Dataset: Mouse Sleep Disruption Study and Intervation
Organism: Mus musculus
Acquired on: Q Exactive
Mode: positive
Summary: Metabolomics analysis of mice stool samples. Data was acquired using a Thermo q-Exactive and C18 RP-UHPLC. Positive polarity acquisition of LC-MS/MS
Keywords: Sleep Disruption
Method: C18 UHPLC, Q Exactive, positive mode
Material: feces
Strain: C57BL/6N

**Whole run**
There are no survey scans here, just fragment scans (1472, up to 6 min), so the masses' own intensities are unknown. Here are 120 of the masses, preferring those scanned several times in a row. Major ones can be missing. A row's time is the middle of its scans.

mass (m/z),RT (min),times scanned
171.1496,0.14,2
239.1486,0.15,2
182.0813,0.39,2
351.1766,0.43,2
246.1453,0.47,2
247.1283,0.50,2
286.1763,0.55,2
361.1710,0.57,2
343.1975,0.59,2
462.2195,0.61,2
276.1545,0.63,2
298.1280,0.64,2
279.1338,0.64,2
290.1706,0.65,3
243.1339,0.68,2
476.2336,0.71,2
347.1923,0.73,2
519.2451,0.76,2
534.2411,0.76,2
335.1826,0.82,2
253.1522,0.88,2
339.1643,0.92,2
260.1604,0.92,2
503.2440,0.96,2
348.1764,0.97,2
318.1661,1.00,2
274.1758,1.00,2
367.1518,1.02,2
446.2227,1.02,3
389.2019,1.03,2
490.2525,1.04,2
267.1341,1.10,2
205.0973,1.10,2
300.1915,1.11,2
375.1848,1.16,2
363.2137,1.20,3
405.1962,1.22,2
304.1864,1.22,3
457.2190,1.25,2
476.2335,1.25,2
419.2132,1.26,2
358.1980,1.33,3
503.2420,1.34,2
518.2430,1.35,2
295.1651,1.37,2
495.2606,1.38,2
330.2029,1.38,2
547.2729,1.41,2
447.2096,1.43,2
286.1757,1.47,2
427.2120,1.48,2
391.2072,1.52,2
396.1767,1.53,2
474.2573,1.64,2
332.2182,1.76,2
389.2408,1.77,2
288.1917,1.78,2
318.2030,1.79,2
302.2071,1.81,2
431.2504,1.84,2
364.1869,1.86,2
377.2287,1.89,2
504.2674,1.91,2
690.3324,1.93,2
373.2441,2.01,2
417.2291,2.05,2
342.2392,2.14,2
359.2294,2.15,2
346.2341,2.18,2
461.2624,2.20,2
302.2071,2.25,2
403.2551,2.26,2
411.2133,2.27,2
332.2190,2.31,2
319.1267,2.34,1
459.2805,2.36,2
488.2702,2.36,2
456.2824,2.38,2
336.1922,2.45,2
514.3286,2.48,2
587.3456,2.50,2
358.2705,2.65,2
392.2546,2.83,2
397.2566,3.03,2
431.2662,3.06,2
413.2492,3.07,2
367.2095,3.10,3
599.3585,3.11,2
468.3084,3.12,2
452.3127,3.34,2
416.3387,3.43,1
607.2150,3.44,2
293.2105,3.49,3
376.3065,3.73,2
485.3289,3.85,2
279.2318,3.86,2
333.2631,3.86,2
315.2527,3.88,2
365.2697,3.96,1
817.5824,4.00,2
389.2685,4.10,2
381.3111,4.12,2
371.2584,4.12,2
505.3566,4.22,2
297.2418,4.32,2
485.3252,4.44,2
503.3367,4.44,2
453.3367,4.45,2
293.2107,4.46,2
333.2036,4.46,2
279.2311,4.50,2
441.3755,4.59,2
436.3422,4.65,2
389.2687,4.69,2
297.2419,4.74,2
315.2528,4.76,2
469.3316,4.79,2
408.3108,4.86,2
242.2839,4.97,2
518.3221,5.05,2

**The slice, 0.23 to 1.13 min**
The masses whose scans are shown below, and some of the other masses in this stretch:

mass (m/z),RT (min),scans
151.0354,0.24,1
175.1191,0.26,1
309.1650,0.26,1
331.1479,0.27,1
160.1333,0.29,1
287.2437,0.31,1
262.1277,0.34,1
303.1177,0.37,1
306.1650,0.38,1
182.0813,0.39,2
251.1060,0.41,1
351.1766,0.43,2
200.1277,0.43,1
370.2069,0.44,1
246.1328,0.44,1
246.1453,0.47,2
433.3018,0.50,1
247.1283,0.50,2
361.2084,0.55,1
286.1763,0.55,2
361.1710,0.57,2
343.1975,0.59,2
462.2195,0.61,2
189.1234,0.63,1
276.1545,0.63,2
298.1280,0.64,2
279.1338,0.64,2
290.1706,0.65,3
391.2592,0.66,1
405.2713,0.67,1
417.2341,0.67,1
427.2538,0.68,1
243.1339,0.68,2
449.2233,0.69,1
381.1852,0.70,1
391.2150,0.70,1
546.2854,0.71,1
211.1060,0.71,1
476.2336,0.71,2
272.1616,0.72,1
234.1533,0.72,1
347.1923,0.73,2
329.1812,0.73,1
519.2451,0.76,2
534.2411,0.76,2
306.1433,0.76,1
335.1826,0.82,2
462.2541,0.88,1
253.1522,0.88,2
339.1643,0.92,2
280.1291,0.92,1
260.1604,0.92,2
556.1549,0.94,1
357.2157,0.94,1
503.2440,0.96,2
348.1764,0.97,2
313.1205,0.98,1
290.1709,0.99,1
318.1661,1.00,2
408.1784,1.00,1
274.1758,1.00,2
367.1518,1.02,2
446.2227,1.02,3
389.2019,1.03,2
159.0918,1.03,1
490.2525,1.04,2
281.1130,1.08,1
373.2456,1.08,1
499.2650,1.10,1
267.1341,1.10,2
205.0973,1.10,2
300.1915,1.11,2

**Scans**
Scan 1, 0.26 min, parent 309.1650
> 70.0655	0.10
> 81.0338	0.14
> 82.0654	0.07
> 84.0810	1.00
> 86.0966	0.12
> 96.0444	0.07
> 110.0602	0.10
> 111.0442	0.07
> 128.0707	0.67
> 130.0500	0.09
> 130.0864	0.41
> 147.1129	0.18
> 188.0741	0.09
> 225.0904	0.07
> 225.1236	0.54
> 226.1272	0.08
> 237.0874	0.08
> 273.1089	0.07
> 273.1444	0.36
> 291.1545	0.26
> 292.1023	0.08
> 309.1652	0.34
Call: Formula C12H24N2O7, ion [M+H]+. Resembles fructosyl-lysine (NC(CCCCNCC(=O)C(O)C(O)C(O)CO)C(=O)O) but not peak for peak; possibly an isomer. (Organic acids and derivatives / Carboxylic acids and derivatives).
Peaks: 81.0338 C5H5O+ | 82.0654 C5H8N+ | 84.0810 C5H10N+ | 86.0966 C5H12N+ | 96.0444 C5H6NO+ | 110.0602 C6H8NO+ | 111.0442 C6H7O2+ | 128.0707 C6H10NO2+ | 130.0864 C6H12NO2+ | 147.1129 C6H15N2O2+ | 225.1236 C11H17N2O3+ | 273.1444 C12H21N2O5+ | 291.1545 C12H23N2O6+ | 309.1652 C12H25N2O7+ precursor

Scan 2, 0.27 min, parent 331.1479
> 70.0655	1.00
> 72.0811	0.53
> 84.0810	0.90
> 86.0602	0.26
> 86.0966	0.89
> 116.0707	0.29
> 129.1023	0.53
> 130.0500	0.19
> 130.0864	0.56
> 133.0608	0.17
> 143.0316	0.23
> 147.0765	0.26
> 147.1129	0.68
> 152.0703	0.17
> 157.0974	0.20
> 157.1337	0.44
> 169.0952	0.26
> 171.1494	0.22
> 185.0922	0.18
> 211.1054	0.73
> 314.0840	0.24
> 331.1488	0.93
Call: Appears at about the same time as scan 1, and together they fit one molecule, C12H24N2O7, as [M+H]+ there and [M+Na]+ here. The ion is then C12H24N2NaO7+.
Peaks: 70.0655 C4H8N+ | 72.0811 C4H10N+ | 84.0810 C5H10N+ | 86.0602 C4H8NO+ | 86.0966 C5H12N+ | 116.0707 C5H10NO2+ | 129.1023 C6H13N2O+ | 130.0500 C5H8NO3+ | 130.0864 C6H12NO2+ | 133.0608 C4H9N2O3+ | 143.0316 C4H8NaO4+ | 147.0765 C5H11N2O3+ | 147.1129 C6H15N2O2+ | 152.0703 C8H10NO2+ | 157.0974 C7H13N2O2+ | 157.1337 C8H17N2O+ | 169.0952 C6H14N2NaO2+ | 171.1494 C9H19N2O+ | 185.0922 C8H13N2O3+ | 211.1054 C8H16N2NaO3+ | 331.1488 C12H24N2NaO7+ precursor

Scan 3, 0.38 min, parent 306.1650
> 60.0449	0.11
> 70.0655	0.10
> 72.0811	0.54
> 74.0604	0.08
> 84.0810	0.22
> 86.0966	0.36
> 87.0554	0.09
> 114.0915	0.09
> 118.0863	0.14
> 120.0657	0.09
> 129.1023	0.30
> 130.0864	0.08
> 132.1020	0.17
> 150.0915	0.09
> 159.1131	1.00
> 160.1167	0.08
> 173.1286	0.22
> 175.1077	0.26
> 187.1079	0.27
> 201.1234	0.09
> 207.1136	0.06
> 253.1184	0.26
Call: Likely formula C12H23N3O6 ([M+H]+, ion C12H24N3O6+). (p = 0.95).
Peaks: 60.0449 C2H6NO+ | 70.0655 C4H8N+ | 72.0811 C4H10N+ | 74.0604 C3H8NO+ | 84.0810 C5H10N+ | 86.0966 C5H12N+ | 87.0554 C3H7N2O+ | 114.0915 C6H12NO+ | 118.0863 C5H12NO2+ | 129.1023 C6H13N2O+ | 130.0864 C6H12NO2+ | 132.1020 C6H14NO2+ | 150.0915 C9H12NO+ | 159.1131 C7H15N2O2+ | 173.1286 C8H17N2O2+ | 175.1077 C7H15N2O3+ | 187.1079 C8H15N2O3+ | 201.1234 C9H17N2O3+ | 207.1136 C11H15N2O2+ | 253.1184 C12H17N2O4+

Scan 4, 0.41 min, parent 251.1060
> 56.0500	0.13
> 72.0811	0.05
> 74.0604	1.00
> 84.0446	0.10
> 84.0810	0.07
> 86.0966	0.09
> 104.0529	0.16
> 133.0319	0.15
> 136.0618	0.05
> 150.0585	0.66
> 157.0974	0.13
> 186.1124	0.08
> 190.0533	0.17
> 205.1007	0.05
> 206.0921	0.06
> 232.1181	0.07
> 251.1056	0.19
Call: Level 2: Thr-Met | C9H18N2O4S | [M+H]+ | CSCCC(NC(=O)C(N)C(C)O)C(=O)O. Class: Organic acids and derivatives / Carboxylic acids and derivatives.
Peaks: 56.0500 C3H6N+ | 72.0811 C4H10N+ | 74.0604 C3H8NO+ | 84.0446 C4H6NO+ | 84.0810 C5H10N+ | 86.0966 C5H12N+ | 104.0529 C4H10NS+ | 133.0319 C5H9O2S+ | 150.0585 C5H12NO2S+ | 157.0974 C7H13N2O2+ | 190.0533 C7H12NO3S+ | 205.1007 C8H17N2O2S+ | 251.1056 C9H19N2O4S+ precursor

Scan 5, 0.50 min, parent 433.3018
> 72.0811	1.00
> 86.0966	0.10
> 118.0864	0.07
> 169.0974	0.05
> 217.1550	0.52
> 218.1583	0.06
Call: Ion formula C20H41N4O6+; adduct and structure open. (p = 1.00). Likely class: Carboxylic acids and derivatives.
Peaks: 72.0811 C4H10N+ | 86.0966 C5H12N+ | 118.0864 C5H12NO2+ | 169.0974 C8H13N2O2+ | 217.1550 C10H21N2O3+

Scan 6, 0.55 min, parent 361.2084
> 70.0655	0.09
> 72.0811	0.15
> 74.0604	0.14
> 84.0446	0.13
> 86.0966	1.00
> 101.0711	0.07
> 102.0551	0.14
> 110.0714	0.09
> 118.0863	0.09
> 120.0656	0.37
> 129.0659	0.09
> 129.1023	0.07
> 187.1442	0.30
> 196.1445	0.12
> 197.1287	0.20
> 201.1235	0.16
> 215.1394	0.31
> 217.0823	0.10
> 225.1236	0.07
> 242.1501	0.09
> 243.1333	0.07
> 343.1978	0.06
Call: [M+H]+ of C15H28N4O6; a weak lead is Leu-Gln-Thr, CC(C)CC(N)C(=O)NC(CCC(N)=O)C(=O)NC(C(=O)O)C(C)O or something close to it. (p = 0.52).
Peaks: 70.0655 C4H8N+ | 72.0811 C4H10N+ | 74.0604 C3H8NO+ | 84.0446 C4H6NO+ | 86.0966 C5H12N+ | 101.0711 C4H9N2O+ | 102.0551 C4H8NO2+ | 110.0714 C5H8N3+ | 118.0863 C5H12NO2+ | 129.0659 C5H9N2O2+ | 129.1023 C6H13N2O+ | 187.1442 C9H19N2O2+ | 196.1445 C10H18N3O+ | 197.1287 C10H17N2O2+ | 201.1235 C9H17N2O3+ | 215.1394 C10H19N2O3+ | 217.0823 C8H13N2O5+ | 225.1236 C11H17N2O3+ | 242.1501 C11H20N3O3+ | 243.1333 C11H19N2O4+ | 343.1978 C15H27N4O5+
Ranked candidates for C15H28N4O6 [M+H]+: 0.33 Leu-Gln-Thr, CC(C)CC(N)C(=O)NC(CCC(N)=O)C(=O)NC(C(=O)O)C(C)O | 0.05 Leu-Thr-Gln, CC(C)CC(N)C(=O)NC(C(=O)NC(CCC(N)=O)C(=O)O)C(C)O | 0.05 Ile-Gln-Thr, CCC(C)C(N)C(=O)NC(CCC(N)=O)C(=O)NC(C(=O)O)C(C)O | 0.57 other

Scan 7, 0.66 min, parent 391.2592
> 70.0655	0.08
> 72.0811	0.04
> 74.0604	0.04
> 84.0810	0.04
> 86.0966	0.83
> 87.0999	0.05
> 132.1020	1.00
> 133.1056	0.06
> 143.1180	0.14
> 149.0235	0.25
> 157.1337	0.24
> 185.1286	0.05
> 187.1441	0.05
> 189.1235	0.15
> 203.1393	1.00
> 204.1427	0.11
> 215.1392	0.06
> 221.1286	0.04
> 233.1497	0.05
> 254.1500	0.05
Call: Fragments with one fitting formula: 86.0966 C5H12N+, 70.0655 C4H8N+. Possible markers: 86.0966 (leucine or isoleucine immonium). Tentative formulas, best first: C22H35N2O4+, score 0.49. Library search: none.

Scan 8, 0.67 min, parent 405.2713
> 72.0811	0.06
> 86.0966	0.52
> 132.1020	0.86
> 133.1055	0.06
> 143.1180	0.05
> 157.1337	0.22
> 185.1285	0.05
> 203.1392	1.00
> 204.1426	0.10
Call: Ion formula C18H37N4O6+; adduct and structure open. (p = 0.93).
Peaks: 72.0811 C4H10N+ | 86.0966 C5H12N+ | 132.1020 C6H14NO2+ | 143.1180 C7H15N2O+ | 157.1337 C8H17N2O+ | 185.1285 C9H17N2O2+ | 203.1392 C9H19N2O3+

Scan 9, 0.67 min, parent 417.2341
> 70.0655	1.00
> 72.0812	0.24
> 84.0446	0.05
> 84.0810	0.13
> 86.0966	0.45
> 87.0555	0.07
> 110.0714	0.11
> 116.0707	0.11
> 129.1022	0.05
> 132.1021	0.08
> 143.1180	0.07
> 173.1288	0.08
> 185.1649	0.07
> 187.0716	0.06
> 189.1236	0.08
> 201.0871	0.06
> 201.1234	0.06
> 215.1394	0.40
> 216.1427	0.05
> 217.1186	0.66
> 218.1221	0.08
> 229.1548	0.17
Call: Likely formula C18H32N4O7 ([M+H]+, ion C18H33N4O7+). (p = 0.84).
Peaks: 70.0655 C4H8N+ | 72.0812 C4H10N+ | 84.0446 C4H6NO+ | 84.0810 C5H10N+ | 86.0966 C5H12N+ | 87.0555 C3H7N2O+ | 110.0714 C5H8N3+ | 116.0707 C5H10NO2+ | 129.1022 C6H13N2O+ | 132.1021 C6H14NO2+ | 143.1180 C7H15N2O+ | 173.1288 C8H17N2O2+ | 185.1649 C10H21N2O+ | 187.0716 C7H11N2O4+ | 189.1236 C8H17N2O3+ | 201.0871 C8H13N2O4+ | 201.1234 C9H17N2O3+ | 215.1394 C10H19N2O3+ | 217.1186 C9H17N2O4+ | 229.1548 C11H21N2O3+

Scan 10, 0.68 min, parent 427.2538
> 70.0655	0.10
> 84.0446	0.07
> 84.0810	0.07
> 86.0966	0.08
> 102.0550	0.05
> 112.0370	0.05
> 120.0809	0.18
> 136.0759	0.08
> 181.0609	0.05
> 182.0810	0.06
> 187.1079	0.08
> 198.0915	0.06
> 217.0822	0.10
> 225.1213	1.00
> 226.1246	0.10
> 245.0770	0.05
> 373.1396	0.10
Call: Best ion formula, uncertain: C18H36N4NaO6+. This ion alone may not settle the call. (p = 0.89).
Peaks: 70.0655 C4H8N+ | 84.0446 C4H6NO+ | 84.0810 C5H10N+ | 86.0966 C5H12N+ | 102.0550 C4H8NO2+ | 112.0370 C3H7NNaO2+ | 136.0759 C8H10NO+ | 181.0609 C8H9N2O3+ | 182.0810 C9H12NO3+ | 187.1079 C8H15N2O3+ | 198.0915 C13H12NO+ | 217.0822 C8H13N2O5+ | 225.1213 C9H18N2NaO3+ | 245.0770 C9H13N2O6+

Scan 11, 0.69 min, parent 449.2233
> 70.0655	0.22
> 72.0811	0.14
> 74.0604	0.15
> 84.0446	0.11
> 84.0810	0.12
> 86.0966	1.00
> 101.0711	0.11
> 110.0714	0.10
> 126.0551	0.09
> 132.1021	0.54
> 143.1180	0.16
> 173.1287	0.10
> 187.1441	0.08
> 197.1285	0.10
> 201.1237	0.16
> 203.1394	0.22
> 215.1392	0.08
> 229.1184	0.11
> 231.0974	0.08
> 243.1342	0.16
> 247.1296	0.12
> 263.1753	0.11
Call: Likely formula C18H32N4O9 ([M+H]+, ion C18H33N4O9+). A better scan would help confirm this. (p = 0.89).
Peaks: 70.0655 C4H8N+ | 72.0811 C4H10N+ | 74.0604 C3H8NO+ | 84.0446 C4H6NO+ | 84.0810 C5H10N+ | 86.0966 C5H12N+ | 101.0711 C4H9N2O+ | 110.0714 C5H8N3+ | 126.0551 C6H8NO2+ | 132.1021 C6H14NO2+ | 143.1180 C7H15N2O+ | 173.1287 C8H17N2O2+ | 187.1441 C9H19N2O2+ | 197.1285 C10H17N2O2+ | 201.1237 C9H17N2O3+ | 203.1394 C9H19N2O3+ | 215.1392 C10H19N2O3+ | 229.1184 C10H17N2O4+ | 231.0974 C9H15N2O5+ | 243.1342 C11H19N2O4+ | 247.1296 C10H19N2O5+ | 263.1753 C15H23N2O2+

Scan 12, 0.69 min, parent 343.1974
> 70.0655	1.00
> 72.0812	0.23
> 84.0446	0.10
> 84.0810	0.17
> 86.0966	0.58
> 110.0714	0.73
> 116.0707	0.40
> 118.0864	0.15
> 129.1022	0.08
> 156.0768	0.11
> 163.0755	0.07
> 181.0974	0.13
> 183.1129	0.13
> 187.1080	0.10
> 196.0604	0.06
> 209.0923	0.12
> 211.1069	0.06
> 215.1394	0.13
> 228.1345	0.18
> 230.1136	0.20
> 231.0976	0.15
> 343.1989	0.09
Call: Elutes with scan 6, and together they fit one molecule, C15H28N4O6, as [M+H]+ there and [M+H-H2O]+ here. Without that clue: [M+H]+ of C15H26N4O5; a weak lead is Leu-Asn-Pro, CC(C)CC(N)C(=O)NC(CC(N)=O)C(=O)N1CCCC1C(=O)O or something close to it. (p = 0.51).
Peaks: 70.0655 C4H8N+ | 72.0812 C4H10N+ | 84.0446 C4H6NO+ | 84.0810 C5H10N+ | 86.0966 C5H12N+ | 110.0714 C5H8N3+ | 116.0707 C5H10NO2+ | 118.0864 C5H12NO2+ | 129.1022 C6H13N2O+ | 156.0768 C6H10N3O2+ | 163.0755 C10H11O2+ | 181.0974 C9H13N2O2+ | 183.1129 C9H15N2O2+ | 187.1080 C8H15N2O3+ | 196.0604 C9H10NO4+ | 209.0923 C10H13N2O3+ | 211.1069 C10H15N2O3+ | 215.1394 C10H19N2O3+ | 228.1345 C10H18N3O3+ | 230.1136 C9H16N3O4+ | 231.0976 C9H15N2O5+ | 343.1989 C15H27N4O5+ precursor
Ranked candidates for C15H26N4O5 [M+H]+: 0.38 Leu-Asn-Pro, CC(C)CC(N)C(=O)NC(CC(N)=O)C(=O)N1CCCC1C(=O)O | 0.07 Ile-Asn-Pro, CCC(C)C(N)C(=O)NC(CC(N)=O)C(=O)N1CCCC1C(=O)O | 0.55 other

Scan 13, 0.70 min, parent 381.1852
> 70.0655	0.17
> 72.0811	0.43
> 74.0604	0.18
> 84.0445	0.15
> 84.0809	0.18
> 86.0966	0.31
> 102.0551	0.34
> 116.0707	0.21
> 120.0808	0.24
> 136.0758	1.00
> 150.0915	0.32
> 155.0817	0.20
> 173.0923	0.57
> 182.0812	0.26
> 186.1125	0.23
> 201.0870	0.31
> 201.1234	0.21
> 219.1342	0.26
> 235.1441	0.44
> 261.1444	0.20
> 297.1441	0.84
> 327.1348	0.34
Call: Likely formula C15H28N2O9 ([M+H]+, ion C15H29N2O9+). A better scan would help confirm this. (p = 0.76).
Peaks: 70.0655 C4H8N+ | 72.0811 C4H10N+ | 74.0604 C3H8NO+ | 84.0445 C4H6NO+ | 84.0809 C5H10N+ | 86.0966 C5H12N+ | 102.0551 C4H8NO2+ | 116.0707 C5H10NO2+ | 136.0758 C8H10NO+ | 150.0915 C9H12NO+ | 155.0817 C7H11N2O2+ | 173.0923 C7H13N2O3+ | 182.0812 C9H12NO3+ | 186.1125 C9H16NO3+ | 201.0870 C8H13N2O4+ | 201.1234 C9H17N2O3+ | 219.1342 C9H19N2O4+ | 235.1441 C13H19N2O2+ | 261.1444 C11H21N2O5+ | 297.1441 C14H21N2O5+

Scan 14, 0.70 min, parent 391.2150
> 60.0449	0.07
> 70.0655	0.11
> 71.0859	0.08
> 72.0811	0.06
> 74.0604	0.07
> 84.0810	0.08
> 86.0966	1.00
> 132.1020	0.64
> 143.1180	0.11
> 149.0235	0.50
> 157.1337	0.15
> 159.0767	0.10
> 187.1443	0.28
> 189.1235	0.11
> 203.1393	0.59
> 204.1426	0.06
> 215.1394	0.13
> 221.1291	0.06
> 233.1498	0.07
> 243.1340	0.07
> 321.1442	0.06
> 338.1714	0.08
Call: Fragments with one fitting formula: 159.0767 C6H11N2O3+, 86.0966 C5H12N+, 84.0810 C5H10N+, 74.0604 C3H8NO+, 72.0811 C4H10N+, 71.0859 C5H11+, 70.0655 C4H8N+, 60.0449 C2H6NO+. Possible markers: 86.0966 (leucine or isoleucine immonium). No formula scored well. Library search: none.

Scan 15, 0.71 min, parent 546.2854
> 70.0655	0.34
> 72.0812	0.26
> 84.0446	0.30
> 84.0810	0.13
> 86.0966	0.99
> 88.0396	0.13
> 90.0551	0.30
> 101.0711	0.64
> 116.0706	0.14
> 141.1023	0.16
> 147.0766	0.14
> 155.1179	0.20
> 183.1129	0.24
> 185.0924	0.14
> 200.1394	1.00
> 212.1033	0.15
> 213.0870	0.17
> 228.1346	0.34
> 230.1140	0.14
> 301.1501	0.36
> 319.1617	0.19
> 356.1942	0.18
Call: Likely formula C22H39N7O9 ([M+H]+, ion C22H40N7O9+). (p = 0.91).
Peaks: 70.0655 C4H8N+ | 72.0812 C4H10N+ | 84.0446 C4H6NO+ | 84.0810 C5H10N+ | 86.0966 C5H12N+ | 88.0396 C3H6NO2+ | 90.0551 C3H8NO2+ | 101.0711 C4H9N2O+ | 116.0706 C5H10NO2+ | 141.1023 C7H13N2O+ | 147.0766 C5H11N2O3+ | 155.1179 C8H15N2O+ | 183.1129 C9H15N2O2+ | 185.0924 C8H13N2O3+ | 200.1394 C9H18N3O2+ | 212.1033 C9H14N3O3+ | 213.0870 C9H13N2O4+ | 228.1346 C10H18N3O3+ | 319.1617 C12H23N4O6+ | 356.1942 C15H26N5O5+

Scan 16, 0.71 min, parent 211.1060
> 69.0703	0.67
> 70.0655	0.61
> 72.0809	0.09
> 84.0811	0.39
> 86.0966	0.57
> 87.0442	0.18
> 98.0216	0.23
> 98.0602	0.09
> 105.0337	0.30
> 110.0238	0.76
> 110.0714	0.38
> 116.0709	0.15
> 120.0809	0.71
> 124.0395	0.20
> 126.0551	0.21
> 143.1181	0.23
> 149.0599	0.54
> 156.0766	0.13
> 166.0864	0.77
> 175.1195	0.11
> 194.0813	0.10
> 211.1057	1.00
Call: Best ion formula, uncertain: C8H16N2NaO3+. A better scan would help confirm this. (p = 0.66).
Peaks: 69.0703 C5H9+ | 70.0655 C4H8N+ | 72.0809 C4H10N+ | 84.0811 C5H10N+ | 86.0966 C5H12N+ | 87.0442 C4H7O2+ | 98.0216 C2H5NNaO2+ | 98.0602 C5H8NO+ | 105.0337 C7H5O+ | 110.0238 C5H4NO2+ | 116.0709 C5H10NO2+ | 124.0395 C6H6NO2+ | 126.0551 C6H8NO2+ | 143.1181 C7H15N2O+ | 211.1057 C8H16N2NaO3+ precursor

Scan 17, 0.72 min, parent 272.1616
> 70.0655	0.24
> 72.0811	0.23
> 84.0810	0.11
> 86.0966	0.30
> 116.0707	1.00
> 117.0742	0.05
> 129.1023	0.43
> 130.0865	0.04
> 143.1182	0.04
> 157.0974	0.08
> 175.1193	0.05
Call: Level 3: related to the [M+H]+ ion of Valylproline, CC(C)C(N)C(=O)N1CCCC1C(=O)O, with +C2H3NO (+57.0215 Da). (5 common, 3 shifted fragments) Likely C12H21N3O4, observed as [M+H]+. The link is tentative.
Peaks: 70.0655 C4H8N+ | 72.0811 C4H10N+ | 84.0810 C5H10N+ | 86.0966 C5H12N+ | 116.0707 C5H10NO2+ | 129.1023 C6H13N2O+ | 130.0865 C6H12NO2+ | 143.1182 C7H15N2O+

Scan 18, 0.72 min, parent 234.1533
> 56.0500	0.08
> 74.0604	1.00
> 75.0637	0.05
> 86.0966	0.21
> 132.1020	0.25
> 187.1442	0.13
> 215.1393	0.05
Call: [M+H]+ of C10H20N2O4; a weak lead is Ile-Thr, CCC(C)C(N)C(=O)NC(C(=O)O)C(C)O or something close to it. (p = 0.50) Likely class: Carboxylic acids and derivatives. The selected precursor is its M+1 isotope peak.

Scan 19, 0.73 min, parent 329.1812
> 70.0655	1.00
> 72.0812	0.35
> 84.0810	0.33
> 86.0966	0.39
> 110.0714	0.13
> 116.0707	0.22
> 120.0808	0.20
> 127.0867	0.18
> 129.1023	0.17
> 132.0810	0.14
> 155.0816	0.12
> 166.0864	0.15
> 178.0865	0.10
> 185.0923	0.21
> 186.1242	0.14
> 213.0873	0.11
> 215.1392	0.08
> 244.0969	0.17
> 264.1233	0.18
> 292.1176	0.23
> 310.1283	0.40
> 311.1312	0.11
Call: Best ion formula, uncertain: C14H25N4O5+. This ion alone may not settle the call. (p = 0.73).
Peaks: 70.0655 C4H8N+ | 72.0812 C4H10N+ | 84.0810 C5H10N+ | 86.0966 C5H12N+ | 110.0714 C5H8N3+ | 116.0707 C5H10NO2+ | 127.0867 C6H11N2O+ | 129.1023 C6H13N2O+ | 132.0810 C9H10N+ | 155.0816 C7H11N2O2+ | 166.0864 C9H12NO2+ | 178.0865 C10H12NO2+ | 185.0923 C8H13N2O3+ | 186.1242 C8H16N3O2+ | 213.0873 C9H13N2O4+ | 215.1392 C10H19N2O3+

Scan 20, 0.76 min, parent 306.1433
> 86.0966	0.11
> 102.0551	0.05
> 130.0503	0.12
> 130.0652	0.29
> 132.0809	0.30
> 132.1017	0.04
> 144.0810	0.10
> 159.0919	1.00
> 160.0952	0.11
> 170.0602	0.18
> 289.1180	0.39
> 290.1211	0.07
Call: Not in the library, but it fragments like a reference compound (CC(C)(NC(=O)C(N)Cc1c[nH]c2ccccc12)C(=O)O) offset by +15.9949 = +O. 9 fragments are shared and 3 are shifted. Formula C15H19N3O4, [M+H]+. Suggests an extra oxygen (hydroxylated or oxidized form). The formula is firmer than the structure.
Peaks: 102.0551 C4H8NO2+ | 130.0652 C9H8N+ | 132.0809 C9H10N+ | 144.0810 C10H10N+ | 159.0919 C10H11N2+ | 170.0602 C11H8NO+ | 289.1180 C15H17N2O4+

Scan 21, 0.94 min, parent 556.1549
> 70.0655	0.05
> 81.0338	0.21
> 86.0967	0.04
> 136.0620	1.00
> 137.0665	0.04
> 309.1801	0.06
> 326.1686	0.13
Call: Likely formula C20H26N7O10P ([M+H]+, ion C20H27N7O10P+). (p = 0.94).
Peaks: 70.0655 C4H8N+ | 81.0338 C5H5O+ | 86.0967 C5H12N+ | 136.0620 C5H6N5+ | 309.1801 C16H25N2O4+
Ranked candidates for C20H26N7O10P [M+H]+: 0.47 Cc1cn(C2CC(OP(=O)(O)OCC3OC(n4cnc5c(N)ncnc54)CC3O)C(CO)O2)c(=O)[nH]c1=O | 0.10 Cc1cn(C2CC(O)C(COP(=O)(O)OC3CC(n4cnc5c(N)ncnc54)OC3CO)O2)c(=O)[nH]c1=O | 0.03 Cc1cn(C2CC(OP(=O)(O)OC3CC(n4cnc5c(N)ncnc54)OC3CO)C(CO)O2)c(=O)[nH]c1=O (in silico) | 0.40 other

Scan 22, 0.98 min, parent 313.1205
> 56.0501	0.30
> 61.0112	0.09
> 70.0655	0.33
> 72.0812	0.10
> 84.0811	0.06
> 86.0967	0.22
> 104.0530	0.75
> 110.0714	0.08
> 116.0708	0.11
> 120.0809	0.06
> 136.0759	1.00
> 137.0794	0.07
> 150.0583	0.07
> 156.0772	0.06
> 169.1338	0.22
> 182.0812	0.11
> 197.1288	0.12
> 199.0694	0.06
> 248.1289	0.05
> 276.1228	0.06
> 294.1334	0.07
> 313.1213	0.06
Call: Likely formula C14H20N2O4S ([M+H]+, ion C14H21N2O4S+). (p = 0.89). Likely class: Carboxylic acids and derivatives.
Peaks: 56.0501 C3H6N+ | 61.0112 C2H5S+ | 70.0655 C4H8N+ | 72.0812 C4H10N+ | 84.0811 C5H10N+ | 86.0967 C5H12N+ | 104.0530 C4H10NS+ | 116.0708 C5H10NO2+ | 136.0759 C8H10NO+ | 150.0583 C5H12NO2S+ | 169.1338 C9H17N2O+ | 182.0812 C9H12NO3+ | 197.1288 C10H17N2O2+ | 248.1289 C14H18NO3+ | 313.1213 C14H21N2O4S+ precursor
Ranked candidates for C14H20N2O4S [M+H]+: 0.49 Methionyl-tyrosine, CSCCC(N)C(=O)NC(Cc1ccc(O)cc1)C(=O)O | 0.04 Tyr-Met, CSCCC(NC(=O)C(N)Cc1ccc(O)cc1)C(=O)O | 0.47 other

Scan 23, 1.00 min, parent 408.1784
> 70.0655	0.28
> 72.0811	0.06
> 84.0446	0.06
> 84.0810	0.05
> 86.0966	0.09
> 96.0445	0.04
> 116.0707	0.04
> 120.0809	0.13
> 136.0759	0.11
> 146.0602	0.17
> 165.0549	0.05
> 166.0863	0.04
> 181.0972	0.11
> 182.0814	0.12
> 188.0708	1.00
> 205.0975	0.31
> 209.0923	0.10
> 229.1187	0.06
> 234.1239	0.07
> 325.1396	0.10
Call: Formula only (level 4): C17H22FN7O4, [M+H]+.
Peaks: 70.0655 C4H8N+ | 72.0811 C4H10N+ | 84.0446 C4H6NO+ | 84.0810 C5H10N+ | 86.0966 C5H12N+ | 96.0445 C5H6NO+ | 116.0707 C5H10NO2+ | 136.0759 C8H10NO+ | 146.0602 C9H8NO+ | 166.0863 C9H12NO2+ | 181.0972 C9H13N2O2+ | 325.1396 C16H17N6O2+

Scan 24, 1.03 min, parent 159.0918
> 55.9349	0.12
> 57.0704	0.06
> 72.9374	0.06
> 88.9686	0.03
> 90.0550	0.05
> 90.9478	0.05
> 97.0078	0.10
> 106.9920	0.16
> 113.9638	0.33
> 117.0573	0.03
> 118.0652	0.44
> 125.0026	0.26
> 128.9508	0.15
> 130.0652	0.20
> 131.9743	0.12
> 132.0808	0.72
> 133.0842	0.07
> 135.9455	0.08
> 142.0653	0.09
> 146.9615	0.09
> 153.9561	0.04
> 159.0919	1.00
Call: Ion formula C10H11N2+; adduct and structure open. (p = 0.98).
Peaks: 118.0652 C8H8N+ | 130.0652 C9H8N+ | 132.0808 C9H10N+ | 142.0653 C10H8N+ | 159.0919 C10H11N2+ precursor

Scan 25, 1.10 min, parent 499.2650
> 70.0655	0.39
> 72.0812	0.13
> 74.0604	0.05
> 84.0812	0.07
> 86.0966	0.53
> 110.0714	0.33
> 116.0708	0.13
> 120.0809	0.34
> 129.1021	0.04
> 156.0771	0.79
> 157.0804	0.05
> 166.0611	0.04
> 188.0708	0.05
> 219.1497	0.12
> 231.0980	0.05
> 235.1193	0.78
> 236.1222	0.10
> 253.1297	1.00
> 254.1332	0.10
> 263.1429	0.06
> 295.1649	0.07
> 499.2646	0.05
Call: Likely formula C25H34N6O5 ([M+H]+, ion C25H35N6O5+). (p = 0.99).
Peaks: 70.0655 C4H8N+ | 72.0812 C4H10N+ | 74.0604 C3H8NO+ | 84.0812 C5H10N+ | 86.0966 C5H12N+ | 110.0714 C5H8N3+ | 116.0708 C5H10NO2+ | 129.1021 C6H13N2O+ | 156.0771 C6H10N3O2+ | 166.0611 C7H8N3O2+ | 188.0708 C11H10NO2+ | 219.1497 C13H19N2O+ | 235.1193 C11H15N4O2+ | 253.1297 C11H17N4O3+ | 263.1429 C19H19O+ | 295.1649 C15H23N2O4+ | 499.2646 C25H35N6O5+ precursor
Ranked candidates for C25H34N6O5 [M+H]+: 0.08 CC(C)C(NC(=O)C(N)Cc1ccccc1)C(=O)N1CCCC1C(=O)NC(Cc1cnc[nH]1)C(=O)O (in silico) | 0.08 CC(C)C(N)C(=O)NC(Cc1ccccc1)C(=O)N1CCCC1C(=O)NC(Cc1cnc[nH]1)C(=O)O (in silico) | 0.84 other

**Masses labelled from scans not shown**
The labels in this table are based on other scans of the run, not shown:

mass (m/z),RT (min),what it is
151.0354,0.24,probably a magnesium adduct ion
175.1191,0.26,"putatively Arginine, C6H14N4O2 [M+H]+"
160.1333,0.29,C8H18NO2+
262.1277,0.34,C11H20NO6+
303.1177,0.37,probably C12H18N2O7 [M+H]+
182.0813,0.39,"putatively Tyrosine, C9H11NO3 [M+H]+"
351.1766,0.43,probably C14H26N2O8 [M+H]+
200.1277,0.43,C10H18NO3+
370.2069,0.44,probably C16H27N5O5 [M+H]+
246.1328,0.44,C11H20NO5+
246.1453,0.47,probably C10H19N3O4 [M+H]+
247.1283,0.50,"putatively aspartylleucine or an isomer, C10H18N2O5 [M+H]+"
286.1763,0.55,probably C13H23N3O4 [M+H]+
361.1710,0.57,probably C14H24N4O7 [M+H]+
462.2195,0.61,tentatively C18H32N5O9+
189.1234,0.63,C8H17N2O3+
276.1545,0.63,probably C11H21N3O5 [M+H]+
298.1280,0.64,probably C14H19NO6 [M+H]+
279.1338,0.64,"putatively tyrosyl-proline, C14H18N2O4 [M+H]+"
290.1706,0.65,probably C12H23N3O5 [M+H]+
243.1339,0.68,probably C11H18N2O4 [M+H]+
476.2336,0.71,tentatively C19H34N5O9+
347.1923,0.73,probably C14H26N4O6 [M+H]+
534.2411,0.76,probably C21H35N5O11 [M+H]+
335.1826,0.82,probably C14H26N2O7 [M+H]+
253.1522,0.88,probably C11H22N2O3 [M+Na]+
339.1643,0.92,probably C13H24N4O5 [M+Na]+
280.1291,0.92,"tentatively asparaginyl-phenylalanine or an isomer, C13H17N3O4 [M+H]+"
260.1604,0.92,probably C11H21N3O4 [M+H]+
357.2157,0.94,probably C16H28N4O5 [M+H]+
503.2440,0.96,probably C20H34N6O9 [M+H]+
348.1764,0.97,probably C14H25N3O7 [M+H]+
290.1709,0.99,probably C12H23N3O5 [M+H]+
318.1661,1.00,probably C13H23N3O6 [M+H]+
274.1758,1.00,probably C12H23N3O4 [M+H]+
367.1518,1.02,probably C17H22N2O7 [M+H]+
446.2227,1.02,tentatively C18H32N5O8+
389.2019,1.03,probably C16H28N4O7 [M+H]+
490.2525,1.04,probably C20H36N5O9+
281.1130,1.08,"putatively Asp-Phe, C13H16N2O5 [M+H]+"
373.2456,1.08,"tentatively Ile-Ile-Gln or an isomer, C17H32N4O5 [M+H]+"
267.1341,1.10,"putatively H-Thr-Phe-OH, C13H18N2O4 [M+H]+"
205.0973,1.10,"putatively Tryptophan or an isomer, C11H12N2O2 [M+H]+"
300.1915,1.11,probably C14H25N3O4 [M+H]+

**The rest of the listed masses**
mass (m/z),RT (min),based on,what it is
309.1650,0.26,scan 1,"tentatively fructosyl-lysine or an isomer, C12H24N2O7 [M+H]+"
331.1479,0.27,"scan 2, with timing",probably [M+Na]+ of the molecule that gives 309.1650 (tentatively fructosyl-lysine or an isomer)
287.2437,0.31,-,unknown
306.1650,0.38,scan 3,probably C12H23N3O6 [M+H]+
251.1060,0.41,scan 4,"putatively Thr-Met, C9H18N2O4S [M+H]+"
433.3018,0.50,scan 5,C20H41N4O6+
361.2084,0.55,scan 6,"tentatively Leu-Gln-Thr or an isomer, C15H28N4O6 [M+H]+"
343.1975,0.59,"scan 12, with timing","tentatively Leu-Asn-Pro or an isomer, C15H26N4O5 [M+H]+, though it may just be [M+H-H2O]+ of the molecule that gives 361.2084 (tentatively Leu-Gln-Thr or an isomer)"
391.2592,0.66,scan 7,unknown
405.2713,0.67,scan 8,C18H37N4O6+
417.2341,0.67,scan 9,probably C18H32N4O7 [M+H]+
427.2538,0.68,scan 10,tentatively C18H36N4NaO6+
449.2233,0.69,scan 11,probably C18H32N4O9 [M+H]+
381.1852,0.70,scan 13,probably C15H28N2O9 [M+H]+
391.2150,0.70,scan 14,unknown
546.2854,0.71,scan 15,probably C22H39N7O9 [M+H]+
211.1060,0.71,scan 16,tentatively C8H16N2NaO3+
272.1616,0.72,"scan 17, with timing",probably [M+H-H2O]+ of the molecule that gives 290.1706 (C12H23N3O5)
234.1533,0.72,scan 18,perhaps an isotope peak of C10H21N2O4+
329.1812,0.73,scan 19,tentatively C14H25N4O5+
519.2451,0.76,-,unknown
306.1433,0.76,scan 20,probably C15H19N3O4 [M+H]+
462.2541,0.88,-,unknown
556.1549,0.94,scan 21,probably C20H26N7O10P [M+H]+
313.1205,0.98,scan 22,probably C14H20N2O4S [M+H]+
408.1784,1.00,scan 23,probably C17H22FN7O4 [M+H]+
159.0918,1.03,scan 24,C10H11N2+
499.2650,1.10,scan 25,probably C25H34N6O5 [M+H]+

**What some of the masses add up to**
- At 0.26 min, 2 masses probably come from one molecule, tentatively fructosyl-lysine or an isomer (C12H24N2O7): 309.1650 [M+H]+ and 331.1479 [M+Na]+.
- At 0.65 min, 2 masses probably come from one molecule, C12H23N3O5: 290.1706 [M+H]+ and 272.1616 [M+H-H2O]+.